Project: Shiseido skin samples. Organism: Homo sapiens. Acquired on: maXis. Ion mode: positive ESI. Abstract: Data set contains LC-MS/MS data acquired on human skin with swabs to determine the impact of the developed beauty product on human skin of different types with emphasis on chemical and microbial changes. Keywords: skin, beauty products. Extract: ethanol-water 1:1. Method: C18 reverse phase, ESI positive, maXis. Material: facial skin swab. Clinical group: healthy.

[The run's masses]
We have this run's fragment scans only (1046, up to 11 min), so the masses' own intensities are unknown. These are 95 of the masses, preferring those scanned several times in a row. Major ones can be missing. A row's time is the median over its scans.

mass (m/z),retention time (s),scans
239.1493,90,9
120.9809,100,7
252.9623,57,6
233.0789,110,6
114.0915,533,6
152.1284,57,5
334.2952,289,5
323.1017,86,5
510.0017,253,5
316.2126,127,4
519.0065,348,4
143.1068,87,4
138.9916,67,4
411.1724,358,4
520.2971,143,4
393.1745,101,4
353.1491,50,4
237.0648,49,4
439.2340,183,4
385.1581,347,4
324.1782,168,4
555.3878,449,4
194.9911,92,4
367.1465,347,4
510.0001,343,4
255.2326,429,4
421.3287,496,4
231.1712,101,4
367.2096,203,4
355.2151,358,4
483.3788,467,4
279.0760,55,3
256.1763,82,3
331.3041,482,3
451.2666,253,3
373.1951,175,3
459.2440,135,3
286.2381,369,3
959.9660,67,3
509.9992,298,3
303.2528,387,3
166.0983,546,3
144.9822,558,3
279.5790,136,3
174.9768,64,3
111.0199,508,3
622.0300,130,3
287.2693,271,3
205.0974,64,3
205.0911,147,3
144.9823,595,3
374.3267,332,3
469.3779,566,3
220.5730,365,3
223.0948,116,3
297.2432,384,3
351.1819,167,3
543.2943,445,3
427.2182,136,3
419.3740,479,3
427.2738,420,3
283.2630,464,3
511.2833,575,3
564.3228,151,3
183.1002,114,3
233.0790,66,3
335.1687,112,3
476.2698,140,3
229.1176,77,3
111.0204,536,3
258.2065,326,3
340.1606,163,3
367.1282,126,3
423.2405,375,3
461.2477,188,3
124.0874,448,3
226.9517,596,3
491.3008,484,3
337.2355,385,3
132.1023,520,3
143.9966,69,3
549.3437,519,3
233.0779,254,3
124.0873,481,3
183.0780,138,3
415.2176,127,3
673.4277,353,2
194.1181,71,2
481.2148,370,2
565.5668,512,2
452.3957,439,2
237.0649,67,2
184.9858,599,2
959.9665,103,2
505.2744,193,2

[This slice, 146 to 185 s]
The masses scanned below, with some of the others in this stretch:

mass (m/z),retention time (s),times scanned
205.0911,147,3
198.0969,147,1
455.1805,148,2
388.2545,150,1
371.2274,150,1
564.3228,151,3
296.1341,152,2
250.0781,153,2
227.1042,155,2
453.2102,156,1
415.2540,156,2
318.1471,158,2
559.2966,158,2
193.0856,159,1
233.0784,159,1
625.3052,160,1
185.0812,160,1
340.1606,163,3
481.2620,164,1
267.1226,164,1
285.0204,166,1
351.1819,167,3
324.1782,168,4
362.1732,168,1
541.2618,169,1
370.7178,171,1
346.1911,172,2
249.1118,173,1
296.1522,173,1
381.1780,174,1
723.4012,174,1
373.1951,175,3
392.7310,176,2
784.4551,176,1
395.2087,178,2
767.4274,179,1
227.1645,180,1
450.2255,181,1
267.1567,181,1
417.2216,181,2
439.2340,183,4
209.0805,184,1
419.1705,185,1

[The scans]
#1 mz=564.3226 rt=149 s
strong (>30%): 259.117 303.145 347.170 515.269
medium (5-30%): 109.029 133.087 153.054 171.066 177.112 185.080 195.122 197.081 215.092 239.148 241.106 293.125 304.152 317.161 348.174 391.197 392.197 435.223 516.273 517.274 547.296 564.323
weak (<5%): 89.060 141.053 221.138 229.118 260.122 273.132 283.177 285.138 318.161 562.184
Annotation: No annotation.

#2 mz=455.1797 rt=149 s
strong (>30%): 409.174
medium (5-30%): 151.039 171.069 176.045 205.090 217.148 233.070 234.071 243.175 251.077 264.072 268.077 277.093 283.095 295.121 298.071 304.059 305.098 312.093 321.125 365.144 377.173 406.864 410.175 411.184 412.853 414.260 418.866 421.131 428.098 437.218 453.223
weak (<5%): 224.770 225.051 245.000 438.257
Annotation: Losses from the precursor: CH2O2 to 409.174. Candidate ion formulas, none certain: C24H27N2O7+ 0.28.

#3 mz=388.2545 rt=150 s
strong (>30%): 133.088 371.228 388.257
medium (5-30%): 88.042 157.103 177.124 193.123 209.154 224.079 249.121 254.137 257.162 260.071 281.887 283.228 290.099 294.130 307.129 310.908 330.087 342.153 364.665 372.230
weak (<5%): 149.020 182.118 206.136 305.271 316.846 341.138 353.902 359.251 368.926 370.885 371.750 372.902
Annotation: Losses from the precursor: NH3 to 371.228. [M+NH4]+ of C16H34O9, probably Octaethylene glycol, OCCOCCOCCOCCOCCOCCOCCOCCO. Class: Organooxygen compounds. This scan alone may not settle the call.
Structure candidates for C16H34O9 [M+NH4]+, most likely first: 84% Octaethylene glycol, OCCOCCOCCOCCOCCOCCOCCOCCO; 16% something else

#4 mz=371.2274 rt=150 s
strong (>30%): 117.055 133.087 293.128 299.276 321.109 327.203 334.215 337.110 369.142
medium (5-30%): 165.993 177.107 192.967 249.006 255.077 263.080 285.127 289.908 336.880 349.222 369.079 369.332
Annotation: Appears at about the same time as scan 3, and together they fit one molecule, C16H34O9, as [M+NH4]+ there and [M+H]+ here. So this ion is probably C16H35O9+.

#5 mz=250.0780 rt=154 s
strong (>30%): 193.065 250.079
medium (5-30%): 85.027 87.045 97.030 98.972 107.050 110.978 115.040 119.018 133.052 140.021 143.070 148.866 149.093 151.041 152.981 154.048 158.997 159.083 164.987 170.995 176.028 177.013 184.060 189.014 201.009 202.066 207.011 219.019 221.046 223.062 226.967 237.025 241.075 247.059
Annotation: Small ions: 97.030 C5H5O2+, 87.045 C4H7O2+.

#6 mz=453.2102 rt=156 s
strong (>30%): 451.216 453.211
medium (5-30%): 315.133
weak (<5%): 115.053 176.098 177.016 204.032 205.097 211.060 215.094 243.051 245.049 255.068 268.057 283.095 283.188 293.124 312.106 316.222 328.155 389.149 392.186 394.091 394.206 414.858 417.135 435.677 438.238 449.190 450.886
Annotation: The ion is C18H38KO10+. Another ion of the same compound would help confirm this.

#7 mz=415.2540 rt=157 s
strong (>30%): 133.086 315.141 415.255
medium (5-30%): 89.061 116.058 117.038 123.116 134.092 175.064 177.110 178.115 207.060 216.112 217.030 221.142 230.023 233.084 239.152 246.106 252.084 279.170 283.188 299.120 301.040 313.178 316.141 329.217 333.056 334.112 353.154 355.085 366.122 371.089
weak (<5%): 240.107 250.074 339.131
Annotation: Ion formula probably C18H39O10+. This scan alone may not settle the call.

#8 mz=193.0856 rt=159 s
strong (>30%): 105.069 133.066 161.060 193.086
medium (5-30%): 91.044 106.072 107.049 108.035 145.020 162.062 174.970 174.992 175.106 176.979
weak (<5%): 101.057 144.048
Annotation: Losses from the precursor: CH4O to 161.060. C11H13O3+; most likely C11H12O3 as [M+H]+. No structure assigned. This scan alone may not settle the call.
Structure candidates, most likely first: 12% Sinapyl alcohol, COc1cc(C=CCO)cc(OC)c1O as [M+H-H2O]+; 5% methyl 4-methoxycinnamate, COC(=O)C=Cc1ccc(OC)cc1 as [M+H]+; 83% something else

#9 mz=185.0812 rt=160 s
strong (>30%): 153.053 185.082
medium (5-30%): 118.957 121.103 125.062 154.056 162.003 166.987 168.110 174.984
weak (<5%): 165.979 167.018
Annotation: The ion is C9H13O4+. This scan alone may not settle the call.

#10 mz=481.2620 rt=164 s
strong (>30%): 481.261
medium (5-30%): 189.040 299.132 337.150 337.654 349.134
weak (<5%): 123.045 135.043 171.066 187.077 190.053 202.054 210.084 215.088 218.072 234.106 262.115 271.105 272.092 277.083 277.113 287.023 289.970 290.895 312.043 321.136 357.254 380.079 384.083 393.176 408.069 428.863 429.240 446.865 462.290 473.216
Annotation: Ion formula probably C20H42NaO11+. Another ion of the same compound would help confirm this.

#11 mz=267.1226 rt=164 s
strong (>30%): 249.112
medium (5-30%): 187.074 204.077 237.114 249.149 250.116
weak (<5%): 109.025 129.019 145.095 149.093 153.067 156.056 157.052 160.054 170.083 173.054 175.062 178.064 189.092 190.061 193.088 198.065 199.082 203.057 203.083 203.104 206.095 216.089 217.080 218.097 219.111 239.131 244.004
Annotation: Losses from the precursor: H2O to 249.112. Ion formula probably C14H19O5+. This scan alone may not settle the call.

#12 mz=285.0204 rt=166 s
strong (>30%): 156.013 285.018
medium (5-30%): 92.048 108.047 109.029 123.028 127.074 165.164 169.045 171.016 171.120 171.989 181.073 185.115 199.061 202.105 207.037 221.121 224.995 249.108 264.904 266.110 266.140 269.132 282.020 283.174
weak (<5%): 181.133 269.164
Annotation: Fragment formulas: 199.061 C10H7N4O+, 181.073 C7H9N4O2+, 171.989 C5H3ClN3O2+, 169.045 C7H9N2OS+, 156.013 C6H6NO2S+, 123.028 C7H7S+. Tentatively Sulfachloropyridazine, Nc1ccc(S(=O)(=O)Nc2ccc(Cl)nn2)cc1 (C10H9ClN4O2S, [M+H]+).

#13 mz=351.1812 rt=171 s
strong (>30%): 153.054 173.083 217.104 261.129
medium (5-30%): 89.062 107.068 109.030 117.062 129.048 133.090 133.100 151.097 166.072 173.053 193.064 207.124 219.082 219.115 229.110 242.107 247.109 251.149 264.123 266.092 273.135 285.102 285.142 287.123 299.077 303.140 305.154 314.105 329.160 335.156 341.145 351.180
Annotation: Losses from the precursor: C6H6 to 273.135. Ion formula probably C19H27O6+. This spectrum alone may not be enough to confirm it.

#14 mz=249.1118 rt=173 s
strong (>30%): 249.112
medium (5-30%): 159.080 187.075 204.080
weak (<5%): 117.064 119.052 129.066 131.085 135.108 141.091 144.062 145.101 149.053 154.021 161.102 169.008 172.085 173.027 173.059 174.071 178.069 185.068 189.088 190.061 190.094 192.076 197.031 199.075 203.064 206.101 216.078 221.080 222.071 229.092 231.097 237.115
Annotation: Losses from the precursor: C2H4 to 221.080. The ion is C14H17O4+.

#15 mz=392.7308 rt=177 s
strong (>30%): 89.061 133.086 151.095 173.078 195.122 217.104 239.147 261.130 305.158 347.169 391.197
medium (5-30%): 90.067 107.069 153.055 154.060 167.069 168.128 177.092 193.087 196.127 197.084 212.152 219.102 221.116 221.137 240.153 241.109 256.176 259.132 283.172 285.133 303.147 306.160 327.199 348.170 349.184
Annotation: Small ions: 107.069 C4H11O3+, 89.061 C4H9O2+.

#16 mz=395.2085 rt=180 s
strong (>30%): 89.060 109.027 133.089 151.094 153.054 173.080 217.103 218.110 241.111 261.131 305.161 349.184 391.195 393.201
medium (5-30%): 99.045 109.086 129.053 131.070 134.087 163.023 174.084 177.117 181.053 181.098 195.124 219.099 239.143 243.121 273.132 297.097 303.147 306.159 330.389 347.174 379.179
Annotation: Ion formula probably C19H32NaO7+. Another ion of the same compound would help confirm this.

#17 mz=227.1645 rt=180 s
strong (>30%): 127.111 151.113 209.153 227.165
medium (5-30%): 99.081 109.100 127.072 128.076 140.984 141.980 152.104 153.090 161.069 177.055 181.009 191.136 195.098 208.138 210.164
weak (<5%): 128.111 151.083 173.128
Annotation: Losses from the precursor: H2O to 209.153. Fragment formulas: 209.153 C13H21O2+, 151.113 C10H15O+. Ion formula probably C13H23O3+.
Structure candidates for C13H22O3 [M+H]+, most likely first: 13% 6,6-dimethyl-2,5,10-undecanetrione, CC(=O)CCCC(C)(C)C(=O)CCC(C)=O; 3% CC12CCC(O)C(C)(C)C13CCC(C2)OO3; 84% something else

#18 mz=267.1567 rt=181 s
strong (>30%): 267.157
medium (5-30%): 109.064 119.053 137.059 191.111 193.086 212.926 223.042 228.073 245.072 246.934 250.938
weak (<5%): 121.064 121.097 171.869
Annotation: Losses from the precursor: C6H10O4 to 121.097. Ion formula probably C13H24NaO4+. This scan alone may not settle the call.

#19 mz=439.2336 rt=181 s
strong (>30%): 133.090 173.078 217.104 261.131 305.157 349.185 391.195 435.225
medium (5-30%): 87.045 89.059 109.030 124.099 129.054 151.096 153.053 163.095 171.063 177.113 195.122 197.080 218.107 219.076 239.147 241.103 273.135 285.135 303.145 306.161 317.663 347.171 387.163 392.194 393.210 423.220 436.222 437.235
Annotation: Small ions: 89.059 C4H9O2+, 87.045 C4H7O2+.

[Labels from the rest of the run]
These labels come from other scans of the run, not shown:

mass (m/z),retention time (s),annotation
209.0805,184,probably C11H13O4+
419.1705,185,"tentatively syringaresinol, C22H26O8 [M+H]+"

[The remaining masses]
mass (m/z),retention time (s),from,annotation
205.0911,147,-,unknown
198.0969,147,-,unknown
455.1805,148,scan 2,unknown
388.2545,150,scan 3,"likely Octaethylene glycol, C16H34O9 [M+NH4]+, usually a lab contaminant"
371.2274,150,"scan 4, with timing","probably [M+H]+ of the molecule that gives 388.2545 (likely Octaethylene glycol), usually a lab contaminant"
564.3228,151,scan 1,unknown
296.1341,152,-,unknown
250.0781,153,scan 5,unknown
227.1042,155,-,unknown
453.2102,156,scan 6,probably C18H38KO10+
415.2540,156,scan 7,"tentatively C18H39O10+, in a PEG-type series, so probably a contaminant"
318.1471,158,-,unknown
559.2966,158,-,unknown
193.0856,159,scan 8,probably C11H12O3 [M+H]+
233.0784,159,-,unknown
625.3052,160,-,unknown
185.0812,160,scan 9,probably C9H13O4+
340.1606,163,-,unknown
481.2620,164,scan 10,tentatively C20H42NaO11+
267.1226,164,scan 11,tentatively C14H19O5+
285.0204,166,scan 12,"tentatively Sulfachloropyridazine, C10H9ClN4O2S [M+H]+, often an added standard"
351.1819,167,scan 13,"tentatively C19H27O6+, in a PEG-type series, so probably a contaminant"
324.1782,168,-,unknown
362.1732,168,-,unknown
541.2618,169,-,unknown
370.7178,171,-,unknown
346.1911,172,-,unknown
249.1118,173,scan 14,probably C14H17O4+
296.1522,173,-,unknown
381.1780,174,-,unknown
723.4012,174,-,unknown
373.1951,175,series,"probably an ethoxylated polymer, in a series with steps of C2H4O"
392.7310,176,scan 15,unknown
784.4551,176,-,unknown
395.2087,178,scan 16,"tentatively C19H32NaO7+, in a PEG-type series, so probably a contaminant"
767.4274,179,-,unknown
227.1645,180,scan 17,tentatively C13H23O3+
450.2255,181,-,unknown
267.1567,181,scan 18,tentatively C13H24NaO4+
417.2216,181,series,"probably an ethoxylated polymer, in a series with steps of C2H4O"
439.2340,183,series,"probably an ethoxylated polymer, in a series with steps of C2H4O"

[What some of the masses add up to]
- At 150 s, 2 masses probably come from one molecule, likely Octaethylene glycol (C16H34O9), usually a lab contaminant: 388.2545 [M+NH4]+ and 371.2274 [M+H]+.